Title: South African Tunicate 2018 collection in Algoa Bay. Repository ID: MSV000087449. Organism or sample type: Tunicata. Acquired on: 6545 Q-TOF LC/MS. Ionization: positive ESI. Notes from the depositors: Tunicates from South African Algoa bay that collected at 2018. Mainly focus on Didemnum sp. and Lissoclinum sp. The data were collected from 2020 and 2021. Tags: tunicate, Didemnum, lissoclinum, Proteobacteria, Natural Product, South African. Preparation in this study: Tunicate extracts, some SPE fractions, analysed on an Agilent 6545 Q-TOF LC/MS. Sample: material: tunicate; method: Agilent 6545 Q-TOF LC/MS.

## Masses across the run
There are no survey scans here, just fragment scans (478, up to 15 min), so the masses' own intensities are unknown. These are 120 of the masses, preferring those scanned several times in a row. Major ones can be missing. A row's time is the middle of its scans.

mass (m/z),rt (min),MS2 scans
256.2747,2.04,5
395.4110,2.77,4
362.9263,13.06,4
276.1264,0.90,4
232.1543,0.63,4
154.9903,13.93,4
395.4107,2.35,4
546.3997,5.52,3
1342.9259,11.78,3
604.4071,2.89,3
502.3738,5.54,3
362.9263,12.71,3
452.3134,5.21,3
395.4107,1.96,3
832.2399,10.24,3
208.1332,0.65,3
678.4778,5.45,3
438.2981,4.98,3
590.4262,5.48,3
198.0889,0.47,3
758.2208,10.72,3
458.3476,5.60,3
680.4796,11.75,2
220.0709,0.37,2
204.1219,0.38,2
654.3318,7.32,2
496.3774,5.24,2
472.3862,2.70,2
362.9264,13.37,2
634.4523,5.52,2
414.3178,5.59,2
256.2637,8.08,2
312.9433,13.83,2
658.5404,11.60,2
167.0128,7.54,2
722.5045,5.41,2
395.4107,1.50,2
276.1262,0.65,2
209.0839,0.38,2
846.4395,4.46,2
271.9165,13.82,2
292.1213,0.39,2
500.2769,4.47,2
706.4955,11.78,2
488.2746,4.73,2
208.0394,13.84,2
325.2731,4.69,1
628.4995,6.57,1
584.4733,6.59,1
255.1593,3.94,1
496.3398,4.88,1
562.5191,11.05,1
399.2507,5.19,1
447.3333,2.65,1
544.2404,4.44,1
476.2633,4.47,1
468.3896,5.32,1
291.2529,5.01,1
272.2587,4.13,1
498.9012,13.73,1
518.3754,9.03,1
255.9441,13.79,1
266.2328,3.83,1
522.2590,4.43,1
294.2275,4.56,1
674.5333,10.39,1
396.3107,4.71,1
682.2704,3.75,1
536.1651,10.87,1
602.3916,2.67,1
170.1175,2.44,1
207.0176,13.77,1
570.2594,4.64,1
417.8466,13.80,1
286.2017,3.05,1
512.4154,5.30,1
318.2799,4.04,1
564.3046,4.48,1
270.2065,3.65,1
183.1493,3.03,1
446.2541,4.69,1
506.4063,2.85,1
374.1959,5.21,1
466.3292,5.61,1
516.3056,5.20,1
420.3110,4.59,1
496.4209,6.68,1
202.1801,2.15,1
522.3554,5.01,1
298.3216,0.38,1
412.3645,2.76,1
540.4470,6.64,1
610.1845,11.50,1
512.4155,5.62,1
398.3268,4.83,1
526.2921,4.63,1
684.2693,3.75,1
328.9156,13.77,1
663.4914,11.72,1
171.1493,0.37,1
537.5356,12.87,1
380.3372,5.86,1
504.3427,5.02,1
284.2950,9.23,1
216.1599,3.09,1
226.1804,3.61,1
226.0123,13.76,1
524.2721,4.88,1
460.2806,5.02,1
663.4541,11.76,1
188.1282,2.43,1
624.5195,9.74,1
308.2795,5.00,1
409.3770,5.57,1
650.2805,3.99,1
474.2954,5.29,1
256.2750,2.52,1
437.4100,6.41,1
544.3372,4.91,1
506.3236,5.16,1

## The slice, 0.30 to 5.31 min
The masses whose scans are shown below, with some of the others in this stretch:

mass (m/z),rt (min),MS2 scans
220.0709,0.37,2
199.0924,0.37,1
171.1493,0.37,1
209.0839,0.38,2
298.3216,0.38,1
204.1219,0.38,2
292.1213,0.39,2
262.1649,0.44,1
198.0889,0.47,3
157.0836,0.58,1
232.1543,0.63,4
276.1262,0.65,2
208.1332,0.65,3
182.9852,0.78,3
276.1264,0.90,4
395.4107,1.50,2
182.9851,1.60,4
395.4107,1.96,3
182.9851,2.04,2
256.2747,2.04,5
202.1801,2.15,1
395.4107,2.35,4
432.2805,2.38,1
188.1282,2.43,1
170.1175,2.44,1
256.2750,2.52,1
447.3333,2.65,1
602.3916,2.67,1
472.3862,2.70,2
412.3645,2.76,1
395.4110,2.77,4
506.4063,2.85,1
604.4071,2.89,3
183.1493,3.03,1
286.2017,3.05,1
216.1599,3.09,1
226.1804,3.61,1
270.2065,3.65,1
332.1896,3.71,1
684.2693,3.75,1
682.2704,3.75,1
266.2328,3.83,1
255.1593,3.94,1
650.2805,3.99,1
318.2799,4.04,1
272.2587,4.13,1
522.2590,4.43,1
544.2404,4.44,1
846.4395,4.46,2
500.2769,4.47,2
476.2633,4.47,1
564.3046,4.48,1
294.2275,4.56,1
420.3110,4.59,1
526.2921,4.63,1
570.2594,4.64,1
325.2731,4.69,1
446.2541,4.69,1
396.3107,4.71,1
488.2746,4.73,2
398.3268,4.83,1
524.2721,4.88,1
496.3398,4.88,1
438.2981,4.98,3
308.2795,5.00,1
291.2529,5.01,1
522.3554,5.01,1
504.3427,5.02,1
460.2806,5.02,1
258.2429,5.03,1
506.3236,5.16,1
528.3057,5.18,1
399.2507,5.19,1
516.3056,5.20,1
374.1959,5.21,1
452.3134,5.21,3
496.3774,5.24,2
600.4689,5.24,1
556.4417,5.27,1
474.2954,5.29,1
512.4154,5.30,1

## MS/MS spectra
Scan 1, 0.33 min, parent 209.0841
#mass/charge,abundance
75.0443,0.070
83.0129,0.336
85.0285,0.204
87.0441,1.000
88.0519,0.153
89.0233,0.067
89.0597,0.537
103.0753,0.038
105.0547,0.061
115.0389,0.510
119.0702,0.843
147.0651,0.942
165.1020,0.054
Formula candidates: C8H17O4S+, score 0.83. If right, neutral C8H16O4S, [M+H]+. Assuming C8H17O4S+: fragment formulas: 147.0651 C6H11O4+, 119.0702 C5H11O3+, 115.0389 C5H7O3+, 105.0547 C4H9O3+, 89.0597 C4H9O2+, 89.0233 C3H5O3+, 87.0441 C4H7O2+, 85.0285 C4H5O2+, 83.0129 C4H3O2+, 75.0443 C3H7O2+.

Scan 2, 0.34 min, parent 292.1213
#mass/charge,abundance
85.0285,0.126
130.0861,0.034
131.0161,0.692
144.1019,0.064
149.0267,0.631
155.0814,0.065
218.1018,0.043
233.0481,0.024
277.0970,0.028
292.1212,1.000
Best ion formula, uncertain: C12H22NO5S+.
Peak assignments:
- 85.0285 C4H5O2+
- 130.0861 C6H12NO2+
- 131.0161 C5H7O2S+
- 144.1019 C7H14NO2+
- 149.0267 C5H9O3S+
- 218.1018 C9H16NO5+
- 292.1212 precursor

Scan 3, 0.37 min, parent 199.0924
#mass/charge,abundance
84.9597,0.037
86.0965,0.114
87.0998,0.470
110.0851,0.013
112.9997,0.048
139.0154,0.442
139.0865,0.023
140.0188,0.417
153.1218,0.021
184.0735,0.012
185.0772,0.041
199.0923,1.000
Ion formula C6H17NO4P+; adduct and structure open. What was isolated is the M+1 isotope of that ion.

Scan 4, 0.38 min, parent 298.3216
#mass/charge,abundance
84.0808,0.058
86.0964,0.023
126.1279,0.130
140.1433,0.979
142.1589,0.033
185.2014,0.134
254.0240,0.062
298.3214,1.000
Ion C18H40N3+, likely [M+H]+ of C18H39N3; structure open.
Peak assignments:
- 84.0808 C5H10N+
- 126.1279 C8H16N+
- 140.1433 C9H18N+
- 185.2014 C11H25N2+
- 298.3214 precursor

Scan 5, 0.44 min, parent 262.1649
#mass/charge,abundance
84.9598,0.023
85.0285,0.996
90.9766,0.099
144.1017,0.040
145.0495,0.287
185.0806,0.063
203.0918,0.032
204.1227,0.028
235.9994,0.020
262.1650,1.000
Lipid: CAR 5:0;O (C12H23NO5, [M+H]+).
Peak assignments:
- 85.0285 C4H5O2+
- 145.0495 C6H9O4+
- 185.0806 C9H13O4+
- 262.1650 precursor

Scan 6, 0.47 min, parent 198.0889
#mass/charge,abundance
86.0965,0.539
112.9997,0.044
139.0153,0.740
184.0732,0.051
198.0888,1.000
Ion formula C6H17NO4P+; adduct and structure open.
Peak assignments:
- 86.0965 C5H12N+
- 112.9997 CH6O4P+
- 139.0153 C3H8O4P+
- 184.0732 C5H15NO4P+
- 198.0888 precursor

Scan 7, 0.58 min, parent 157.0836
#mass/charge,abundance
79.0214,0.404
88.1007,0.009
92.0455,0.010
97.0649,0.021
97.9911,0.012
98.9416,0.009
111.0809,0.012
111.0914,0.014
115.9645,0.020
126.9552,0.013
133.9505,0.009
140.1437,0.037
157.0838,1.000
Best ion formula, uncertain: C6H14NaO3+. Another ion of the same compound would help confirm this.

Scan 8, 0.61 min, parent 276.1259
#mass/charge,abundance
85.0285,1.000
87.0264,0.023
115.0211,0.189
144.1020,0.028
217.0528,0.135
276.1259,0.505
Best ion formula, uncertain: C12H22NO4S+.
Peak assignments:
- 85.0285 C4H5O2+
- 115.0211 C5H7OS+
- 217.0528 C9H13O4S+
- 276.1259 precursor

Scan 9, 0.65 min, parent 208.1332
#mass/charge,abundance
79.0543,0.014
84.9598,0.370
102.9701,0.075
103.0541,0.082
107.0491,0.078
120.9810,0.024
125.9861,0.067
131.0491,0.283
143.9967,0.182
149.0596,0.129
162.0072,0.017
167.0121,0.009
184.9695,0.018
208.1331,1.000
Ion formula C12H18NO2+; adduct and structure open.

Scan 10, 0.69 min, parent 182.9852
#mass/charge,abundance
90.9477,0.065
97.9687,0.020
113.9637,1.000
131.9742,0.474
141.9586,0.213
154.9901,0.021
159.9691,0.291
Likely inorganic or metal-containing ion.

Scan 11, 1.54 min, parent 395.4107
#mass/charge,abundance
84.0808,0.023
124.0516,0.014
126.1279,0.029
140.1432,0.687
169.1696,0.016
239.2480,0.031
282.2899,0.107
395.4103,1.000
[M+H]+ of C24H50N4, probably HALS: 61260-55-7, CC1(C)CC(NCCCCCCNC2CC(C)(C)NC(C)(C)C2)CC(C)(C)N1.
Chance of each structure for C24H50N4 [M+H]+:
- HALS: 61260-55-7, CC1(C)CC(NCCCCCCNC2CC(C)(C)NC(C)(C)C2)CC(C)(C)N1, p=0.74
- CC1NC(C)(C)CC(NCCCCCCNC2CC(C)(C)NC(C)C2C)C1C, p=0.05
- not listed, p=0.21
Peak assignments:
- 126.1279 C8H16N+
- 140.1432 C9H18N+ (piece *C1CC(C)(C)NC(C)(C)C1)
- 239.2480 C15H31N2+ (piece *CCCCCCNC1CC(C)(C)NC(C)(C)C1)
- 282.2899 C17H36N3+
- 395.4103 precursor

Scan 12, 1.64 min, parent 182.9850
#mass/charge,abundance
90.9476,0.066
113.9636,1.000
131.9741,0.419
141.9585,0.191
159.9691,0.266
Likely inorganic or metal-containing ion.

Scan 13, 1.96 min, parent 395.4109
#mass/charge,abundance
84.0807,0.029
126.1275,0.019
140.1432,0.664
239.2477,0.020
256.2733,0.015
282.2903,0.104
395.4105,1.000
[M+H]+ of C24H50N4, probably HALS: 61260-55-7, CC1(C)CC(NCCCCCCNC2CC(C)(C)NC(C)(C)C2)CC(C)(C)N1.
Chance of each structure for C24H50N4 [M+H]+:
- HALS: 61260-55-7, CC1(C)CC(NCCCCCCNC2CC(C)(C)NC(C)(C)C2)CC(C)(C)N1, p=0.74
- CC1NC(C)(C)CC(NCCCCCCNC2CC(C)(C)NC(C)C2C)C1C, p=0.05
- not listed, p=0.21
Peak assignments:
- 84.0807 C5H10N+ tetrahydropyridinium (piperidine type)
- 140.1432 C9H18N+ (piece *C1CC(C)(C)NC(C)(C)C1)
- 282.2903 C17H36N3+
- 395.4105 precursor

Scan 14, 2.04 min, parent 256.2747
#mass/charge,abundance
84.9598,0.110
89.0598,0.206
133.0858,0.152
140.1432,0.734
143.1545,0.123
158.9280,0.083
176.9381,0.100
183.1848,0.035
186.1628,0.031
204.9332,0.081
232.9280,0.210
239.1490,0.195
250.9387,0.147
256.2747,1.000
Small ions: 143.1545 C8H19N2+, 140.1432 C9H18N+.

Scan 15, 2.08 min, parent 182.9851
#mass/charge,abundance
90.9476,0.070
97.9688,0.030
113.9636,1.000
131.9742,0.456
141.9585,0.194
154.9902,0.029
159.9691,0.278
Likely inorganic or metal-containing ion.

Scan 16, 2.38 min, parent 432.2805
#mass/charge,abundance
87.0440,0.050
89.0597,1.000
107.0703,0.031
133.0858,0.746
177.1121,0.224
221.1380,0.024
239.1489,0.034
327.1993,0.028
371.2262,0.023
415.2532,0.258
[M+NH4]+ of C18H38O10, probably Nonaethylene glycol, OCCOCCOCCOCCOCCOCCOCCOCCOCCO. Class: Organooxygen compounds.
Chance of each structure for C18H38O10 [M+NH4]+:
- Nonaethylene glycol, OCCOCCOCCOCCOCCOCCOCCOCCOCCO, p=0.88
- not listed, p=0.12
Peak assignments:
- 87.0440 C4H7O2+
- 89.0597 C4H9O2+ (piece *CCOCCO)
- 133.0858 C6H13O3+ (piece *CCOCCOCCO)
- 177.1121 C8H17O4+ (piece *CCOCCOCCOCCO)
- 415.2532 C18H39O10+

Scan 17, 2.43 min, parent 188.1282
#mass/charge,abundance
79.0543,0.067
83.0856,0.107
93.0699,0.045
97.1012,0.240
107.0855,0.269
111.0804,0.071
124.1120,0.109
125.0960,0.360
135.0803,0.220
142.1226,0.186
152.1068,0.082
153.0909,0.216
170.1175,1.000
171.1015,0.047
Tentatively 9-amino-9-oxononanoic acid, NC(=O)CCCCCCCC(=O)O (C9H17NO3, [M+H]+). Class: Fatty Acyls.
Chance of each structure for C9H17NO3 [M+H]+:
- 9-amino-9-oxononanoic acid, NC(=O)CCCCCCCC(=O)O, p=0.53
- 8-amino-7-oxononanoic acid, CC(N)C(=O)CCCCCC(=O)O, p=0.07
- 8-amino-2-methyl-8-oxooctanoic acid, CC(CCCCCC(N)=O)C(=O)O, p=0.05
- not listed, p=0.35
Peak assignments:
- 79.0543 C6H7+
- 83.0856 C6H11+
- 93.0699 C7H9+
- 97.1012 C7H13+
- 107.0855 C8H11+
- 111.0804 C7H11O+
- 124.1120 C8H14N+
- 125.0960 C8H13O+
- 135.0803 C9H11O+
- 142.1226 C8H16NO+
- 152.1068 C9H14NO+
- 153.0909 C9H13O2+
- 170.1175 C9H16NO2+
- 171.1015 C9H15O3+

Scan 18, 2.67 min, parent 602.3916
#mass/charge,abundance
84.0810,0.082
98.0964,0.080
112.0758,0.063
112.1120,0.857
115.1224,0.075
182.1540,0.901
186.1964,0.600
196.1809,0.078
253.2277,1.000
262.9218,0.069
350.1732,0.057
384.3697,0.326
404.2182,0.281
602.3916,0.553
Formula candidates: C32H52N5O6+, score 0.17. Small ions: 115.1224 C6H15N2+, 112.1120 C7H14N+, 112.0758 C6H10NO+, 98.0964 C6H12N+, 84.0810 C5H10N+.

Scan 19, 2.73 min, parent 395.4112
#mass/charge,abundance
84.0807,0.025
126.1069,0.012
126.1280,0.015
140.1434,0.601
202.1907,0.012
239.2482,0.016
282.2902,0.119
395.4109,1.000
[M+H]+ of C24H50N4, probably HALS: 61260-55-7, CC1(C)CC(NCCCCCCNC2CC(C)(C)NC(C)(C)C2)CC(C)(C)N1.
Chance of each structure for C24H50N4 [M+H]+:
- HALS: 61260-55-7, CC1(C)CC(NCCCCCCNC2CC(C)(C)NC(C)(C)C2)CC(C)(C)N1, p=0.74
- CC1NC(C)(C)CC(NCCCCCCNC2CC(C)(C)NC(C)C2C)C1C, p=0.05
- not listed, p=0.21
Peak assignments:
- 84.0807 C5H10N+ tetrahydropyridinium (piperidine type)
- 140.1434 C9H18N+ (piece *C1CC(C)(C)NC(C)(C)C1)
- 282.2902 C17H36N3+
- 395.4109 precursor

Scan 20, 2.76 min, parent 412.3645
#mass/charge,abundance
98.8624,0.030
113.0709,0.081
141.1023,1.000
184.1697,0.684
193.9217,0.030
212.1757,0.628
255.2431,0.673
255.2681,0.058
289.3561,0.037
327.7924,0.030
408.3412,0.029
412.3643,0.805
Formula candidates: C22H46N5O2+, score 0.17. Small ions: 141.1023 C7H13N2O+, 113.0709 C5H9N2O+.

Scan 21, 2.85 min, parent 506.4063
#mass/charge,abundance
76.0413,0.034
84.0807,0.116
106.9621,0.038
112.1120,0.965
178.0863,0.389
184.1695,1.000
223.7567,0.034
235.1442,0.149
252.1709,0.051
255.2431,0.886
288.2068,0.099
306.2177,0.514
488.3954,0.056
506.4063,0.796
Small ions: 112.1120 C7H14N+, 84.0807 C5H10N+.

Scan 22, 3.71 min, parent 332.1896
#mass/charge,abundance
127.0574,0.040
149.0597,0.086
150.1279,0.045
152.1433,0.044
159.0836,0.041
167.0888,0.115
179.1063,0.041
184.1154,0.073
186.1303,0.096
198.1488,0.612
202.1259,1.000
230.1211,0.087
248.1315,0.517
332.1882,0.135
Ion C16H30NO4S+, likely [M+H]+ of C16H29NO4S; structure open.
Peak assignments:
- 127.0574 C7H11S+
- 149.0597 C9H9O2+
- 150.1279 C10H16N+
- 152.1433 C10H18N+
- 159.0836 C8H15OS+
- 167.0888 C10H15S+
- 179.1063 C11H15O2+
- 184.1154 C10H18NS+
- 186.1303 C10H20NS+
- 198.1488 C11H20NO2+
- 202.1259 C10H20NOS+
- 230.1211 C11H20NO2S+
- 248.1315 C11H22NO3S+
- 332.1882 precursor

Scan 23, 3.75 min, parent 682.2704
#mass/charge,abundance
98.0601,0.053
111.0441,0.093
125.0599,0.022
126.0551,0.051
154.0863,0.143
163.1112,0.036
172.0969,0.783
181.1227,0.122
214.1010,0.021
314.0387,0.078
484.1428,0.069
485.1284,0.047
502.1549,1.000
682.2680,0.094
Small ions: 172.0969 C8H14NO3+, 154.0863 C8H12NO2+, 126.0551 C6H8NO2+, 111.0441 C6H7O2+, 98.0601 C5H8NO+.

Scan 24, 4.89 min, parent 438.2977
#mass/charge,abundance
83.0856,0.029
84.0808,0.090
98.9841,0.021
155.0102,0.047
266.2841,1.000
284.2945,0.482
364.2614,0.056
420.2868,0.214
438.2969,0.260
[M+H]+ of LPE O-16:1, C21H44NO6P; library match, given at the level the spectrum supports. Belongs to ether lysophosphatidylethanolamine.
Peak assignments:
- 83.0856 C6H11+
- 84.0808 C5H10N+
- 98.9841 H4O4P+
- 155.0102 C3H8O5P+
- 266.2841 C18H36N+
- 284.2945 C18H38NO+
- 364.2614 C18H39NO4P+
- 420.2868 C21H43NO5P+
- 438.2969 precursor

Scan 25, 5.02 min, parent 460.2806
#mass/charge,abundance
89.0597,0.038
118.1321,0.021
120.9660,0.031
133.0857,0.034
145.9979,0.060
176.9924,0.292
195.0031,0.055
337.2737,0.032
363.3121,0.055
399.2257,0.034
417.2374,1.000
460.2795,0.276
Elutes with scan 24, and together they fit one molecule, C21H44NO6P, as [M+H]+ there and [M+Na]+ here. Tentatively the lipid LPE O-16:1 (C21H44NO6P, [M+Na]+).
Peak assignments:
- 145.9979 C2H6NNaO3P+
- 176.9924 C3H7NaO5P+
- 195.0031 C3H9NaO6P+
- 417.2374 C19H39NaO6P+
- 460.2795 precursor

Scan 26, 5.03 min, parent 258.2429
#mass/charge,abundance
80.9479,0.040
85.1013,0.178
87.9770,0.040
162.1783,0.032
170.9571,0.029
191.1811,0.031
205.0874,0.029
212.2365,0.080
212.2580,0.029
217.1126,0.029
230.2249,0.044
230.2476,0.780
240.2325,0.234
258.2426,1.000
Ion C15H32NO2+, likely [M+H]+ of C15H31NO2; structure open.
Peak assignments:
- 85.1013 C6H13+
- 212.2365 C14H30N+
- 230.2476 C14H32NO+
- 240.2325 C15H30NO+
- 258.2426 precursor

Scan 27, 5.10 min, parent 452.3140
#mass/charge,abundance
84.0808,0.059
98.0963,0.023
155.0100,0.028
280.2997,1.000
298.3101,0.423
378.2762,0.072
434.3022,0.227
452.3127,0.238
Tentatively the lipid LPE O-17:1 (C22H46NO6P, [M+H]+).
Peak assignments:
- 84.0808 C5H10N+
- 280.2997 C19H38N+
- 298.3101 C19H40NO+
- 378.2762 C19H41NO4P+
- 434.3022 C22H45NO5P+
- 452.3127 precursor

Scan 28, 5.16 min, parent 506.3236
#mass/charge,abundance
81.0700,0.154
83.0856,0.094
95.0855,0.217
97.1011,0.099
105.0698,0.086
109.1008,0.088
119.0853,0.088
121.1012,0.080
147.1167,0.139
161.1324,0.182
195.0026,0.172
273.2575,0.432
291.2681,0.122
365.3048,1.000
Lipid: LPE 20:2 (C25H48NO7P, [M+H]+).
Peak assignments:
- 81.0700 C6H9+
- 83.0856 C6H11+
- 95.0855 C7H11+
- 97.1011 C7H13+
- 105.0698 C8H9+
- 109.1008 C8H13+
- 119.0853 C9H11+
- 121.1012 C9H13+
- 147.1167 C11H15+
- 161.1324 C12H17+
- 273.2575 C20H33+
- 291.2681 C20H35O+
- 365.3048 C23H41O3+

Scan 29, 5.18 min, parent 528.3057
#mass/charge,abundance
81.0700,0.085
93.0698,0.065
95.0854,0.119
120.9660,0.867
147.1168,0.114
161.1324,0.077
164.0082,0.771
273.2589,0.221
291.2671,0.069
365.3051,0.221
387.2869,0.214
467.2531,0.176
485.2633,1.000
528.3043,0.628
Comes out with scan 28, and together they fit one molecule, C25H48NO7P, as [M+H]+ there and [M+Na]+ here. Likely the lipid LPE 20:2 (C25H48NO7P, [M+Na]+).
Peak assignments:
- 81.0700 C6H9+
- 93.0698 C7H9+
- 95.0854 C7H11+
- 147.1168 C11H15+
- 161.1324 C12H17+
- 164.0082 C2H8NNaO4P+
- 291.2671 C20H35O+
- 365.3051 C23H41O3+
- 387.2869 C23H40NaO3+
- 467.2531 C23H41NaO6P+
- 485.2633 C23H43NaO7P+
- 528.3043 precursor

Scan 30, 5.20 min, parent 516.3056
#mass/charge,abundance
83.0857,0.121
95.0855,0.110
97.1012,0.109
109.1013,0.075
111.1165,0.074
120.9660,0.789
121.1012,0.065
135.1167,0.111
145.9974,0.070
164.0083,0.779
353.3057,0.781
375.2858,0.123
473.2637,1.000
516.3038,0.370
Ion C24H48NNaO7P+, likely [M+Na]+ of C24H48NO7P; structure open. Class: Glycerophospholipids.
Peak assignments:
- 83.0857 C6H11+
- 95.0855 C7H11+
- 97.1012 C7H13+
- 109.1013 C8H13+
- 111.1165 C8H15+
- 121.1012 C9H13+
- 135.1167 C10H15+
- 145.9974 C2H6NNaO3P+
- 164.0083 C2H8NNaO4P+
- 353.3057 C22H41O3+
- 375.2858 C22H40NaO3+
- 473.2637 C22H43NaO7P+
- 516.3038 precursor

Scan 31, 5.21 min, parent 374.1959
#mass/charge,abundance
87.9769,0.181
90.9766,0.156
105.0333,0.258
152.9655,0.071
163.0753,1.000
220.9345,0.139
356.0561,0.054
Best ion formula, uncertain: C21H28NO5+.
Chance of each structure for C21H24O5 [M+NH4]+:
- CC(COC(C)C(C)OC(=O)c1ccccc1)OC(=O)c1ccccc1 (in silico), p=0.12
- not listed, p=0.88
Peak assignments:
- 105.0333 C7H5O+
- 163.0753 C10H11O2+

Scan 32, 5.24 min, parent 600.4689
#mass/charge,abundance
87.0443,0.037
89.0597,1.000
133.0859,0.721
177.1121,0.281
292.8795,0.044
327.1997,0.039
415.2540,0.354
[M+NH4]+ of C30H62O10; probably Polidocanol, CCCCCCCCCCCCOCCOCCOCCOCCOCCOCCOCCOCCOCCO or a near isomer. Class: Organooxygen compounds.
Peak assignments:
- 89.0597 C4H9O2+
- 133.0859 C6H13O3+
- 177.1121 C8H17O4+
- 415.2540 C18H39O10+

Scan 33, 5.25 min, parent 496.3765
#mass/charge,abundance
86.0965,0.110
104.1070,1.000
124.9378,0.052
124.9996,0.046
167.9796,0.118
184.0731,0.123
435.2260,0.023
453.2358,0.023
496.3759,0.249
Likely the lipid LPC O-17:0 (C25H54NO6P, [M+H]+).
Peak assignments:
- 86.0965 C5H12N+
- 104.1070 C5H14NO+
- 124.9996 C2H6O4P+
- 184.0731 C5H15NO4P+
- 496.3759 precursor

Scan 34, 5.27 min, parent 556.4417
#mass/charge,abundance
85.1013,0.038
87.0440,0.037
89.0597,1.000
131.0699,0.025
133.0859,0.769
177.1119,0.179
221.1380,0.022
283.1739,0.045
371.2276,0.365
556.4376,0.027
[M+NH4]+ of C28H58O9; probably Octaethylene glycol monododecyl ether, CCCCCCCCCCCCOCCOCCOCCOCCOCCOCCOCCOCCO or a near isomer. Class: Organooxygen compounds.
Peak assignments:
- 89.0597 C4H9O2+
- 133.0859 C6H13O3+
- 177.1119 C8H17O4+
- 371.2276 C16H35O9+
- 556.4376 precursor

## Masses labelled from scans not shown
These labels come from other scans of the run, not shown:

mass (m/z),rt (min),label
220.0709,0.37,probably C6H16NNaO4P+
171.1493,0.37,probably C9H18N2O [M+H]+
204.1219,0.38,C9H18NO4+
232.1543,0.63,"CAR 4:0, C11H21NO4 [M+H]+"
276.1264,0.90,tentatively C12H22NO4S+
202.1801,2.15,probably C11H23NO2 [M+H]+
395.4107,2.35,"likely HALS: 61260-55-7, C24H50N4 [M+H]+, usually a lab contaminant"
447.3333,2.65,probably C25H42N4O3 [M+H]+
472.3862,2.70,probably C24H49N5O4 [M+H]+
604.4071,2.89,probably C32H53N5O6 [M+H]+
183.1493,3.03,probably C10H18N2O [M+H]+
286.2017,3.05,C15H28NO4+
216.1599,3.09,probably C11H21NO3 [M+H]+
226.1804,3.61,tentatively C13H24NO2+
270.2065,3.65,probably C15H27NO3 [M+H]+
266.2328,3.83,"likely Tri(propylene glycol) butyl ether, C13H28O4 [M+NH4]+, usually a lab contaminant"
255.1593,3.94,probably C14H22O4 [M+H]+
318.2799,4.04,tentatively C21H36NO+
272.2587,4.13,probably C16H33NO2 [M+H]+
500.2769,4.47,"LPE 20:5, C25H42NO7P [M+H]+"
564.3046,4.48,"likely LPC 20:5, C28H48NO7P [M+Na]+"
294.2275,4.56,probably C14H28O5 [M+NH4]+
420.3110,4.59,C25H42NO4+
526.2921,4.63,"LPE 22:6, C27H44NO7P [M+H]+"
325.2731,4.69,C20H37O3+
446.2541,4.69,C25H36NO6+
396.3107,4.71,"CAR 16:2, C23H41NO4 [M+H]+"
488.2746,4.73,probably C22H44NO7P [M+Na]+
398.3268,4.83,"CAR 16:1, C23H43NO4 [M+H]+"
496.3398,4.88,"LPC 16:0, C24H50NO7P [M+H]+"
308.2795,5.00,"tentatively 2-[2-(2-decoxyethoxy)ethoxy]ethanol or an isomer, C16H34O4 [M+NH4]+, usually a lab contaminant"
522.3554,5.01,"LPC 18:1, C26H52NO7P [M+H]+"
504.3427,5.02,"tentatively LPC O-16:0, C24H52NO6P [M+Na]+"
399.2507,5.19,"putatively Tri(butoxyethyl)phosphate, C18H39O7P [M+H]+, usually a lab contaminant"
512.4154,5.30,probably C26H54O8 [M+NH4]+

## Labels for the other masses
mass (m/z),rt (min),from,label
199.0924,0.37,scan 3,perhaps an isotope peak of C6H17NO4P+
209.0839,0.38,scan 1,unknown
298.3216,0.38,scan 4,probably C18H39N3 [M+H]+
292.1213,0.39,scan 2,tentatively C12H22NO5S+
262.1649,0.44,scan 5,"CAR 5:0;O, C12H23NO5 [M+H]+"
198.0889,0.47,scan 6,C6H17NO4P+
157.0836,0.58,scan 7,tentatively C6H14NaO3+
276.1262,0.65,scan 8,tentatively C12H22NO4S+
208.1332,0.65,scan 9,probably C12H18NO2+
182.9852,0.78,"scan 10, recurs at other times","probably an inorganic or metal-containing ion (perhaps background, or a peak's tail)"
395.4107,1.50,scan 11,"likely HALS: 61260-55-7, C24H50N4 [M+H]+, usually a lab contaminant"
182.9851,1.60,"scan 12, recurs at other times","probably an inorganic or metal-containing ion (perhaps background, or a peak's tail)"
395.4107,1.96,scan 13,"likely HALS: 61260-55-7, C24H50N4 [M+H]+, usually a lab contaminant"
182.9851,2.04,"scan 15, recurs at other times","probably an inorganic or metal-containing ion (perhaps background, or a peak's tail)"
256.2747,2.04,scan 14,unknown
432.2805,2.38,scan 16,"likely Nonaethylene glycol, C18H38O10 [M+NH4]+, usually a lab contaminant"
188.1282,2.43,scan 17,"tentatively 9-amino-9-oxononanoic acid, C9H17NO3 [M+H]+"
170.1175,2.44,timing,probably [M+H-H2O]+ of the molecule that gives 188.1282 (tentatively 9-amino-9-oxononanoic acid)
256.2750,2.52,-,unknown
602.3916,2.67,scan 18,unknown
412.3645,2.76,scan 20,unknown
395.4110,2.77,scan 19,"likely HALS: 61260-55-7, C24H50N4 [M+H]+, usually a lab contaminant"
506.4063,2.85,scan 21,unknown
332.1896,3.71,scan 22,probably C16H29NO4S [M+H]+
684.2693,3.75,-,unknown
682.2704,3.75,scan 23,unknown
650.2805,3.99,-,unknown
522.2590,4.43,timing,probably [M+Na]+ of the molecule that gives 500.2769 (LPE 20:5)
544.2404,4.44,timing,probably [M+2Na-H]+ of the molecule that gives 500.2769 (LPE 20:5)
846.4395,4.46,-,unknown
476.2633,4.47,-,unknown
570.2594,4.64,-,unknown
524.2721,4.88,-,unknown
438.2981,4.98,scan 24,"putatively LPE O-16:1, C21H44NO6P [M+H]+"
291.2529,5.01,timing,"probably [M+H]+ of the molecule that gives 308.2795 (tentatively 2-[2-(2-decoxyethoxy)ethoxy]ethanol or an isomer), usually a lab contaminant"
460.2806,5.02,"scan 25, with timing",probably [M+Na]+ of the molecule that gives 438.2981 (putatively LPE O-16:1)
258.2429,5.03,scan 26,probably C15H31NO2 [M+H]+
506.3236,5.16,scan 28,"LPE 20:2, C25H48NO7P [M+H]+"
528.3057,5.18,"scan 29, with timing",probably [M+Na]+ of the molecule that gives 506.3236 (LPE 20:2)
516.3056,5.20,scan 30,probably C24H48NO7P [M+Na]+
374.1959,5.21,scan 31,tentatively C21H28NO5+
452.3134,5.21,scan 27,"tentatively LPE O-17:1, C22H46NO6P [M+H]+"
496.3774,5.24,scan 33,"likely LPC O-17:0, C25H54NO6P [M+H]+"
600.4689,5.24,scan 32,"likely Polidocanol or an isomer, C30H62O10 [M+NH4]+, usually a lab contaminant"
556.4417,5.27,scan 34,"likely Octaethylene glycol monododecyl ether or an isomer, C28H58O9 [M+NH4]+, usually a lab contaminant"
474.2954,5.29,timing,probably [M+Na]+ of the molecule that gives 452.3134 (tentatively LPE O-17:1)

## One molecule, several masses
- At 2.43 min, 2 masses probably come from one molecule, tentatively 9-amino-9-oxononanoic acid (C9H17NO3): 188.1282 [M+H]+ and 170.1175 [M+H-H2O]+.
- At 4.47 min, 3 masses probably come from one molecule, LPE 20:5 (C25H42NO7P): 500.2769 [M+H]+, 522.2590 [M+Na]+ and 544.2404 [M+2Na-H]+.
- At 4.98 min, 2 masses probably come from one molecule, putatively LPE O-16:1 (C21H44NO6P): 438.2981 [M+H]+ and 460.2806 [M+Na]+.
- At 5.00 min, 2 masses probably come from one molecule, tentatively 2-[2-(2-decoxyethoxy)ethoxy]ethanol or an isomer (C16H34O4), usually a lab contaminant: 308.2795 [M+NH4]+ and 291.2529 [M+H]+.
- At 5.16 min, 2 masses probably come from one molecule, LPE 20:2 (C25H48NO7P): 506.3236 [M+H]+ and 528.3057 [M+Na]+.
- At 5.21 min, 2 masses probably come from one molecule, tentatively LPE O-17:1 (C22H46NO6P): 452.3134 [M+H]+ and 474.2954 [M+Na]+.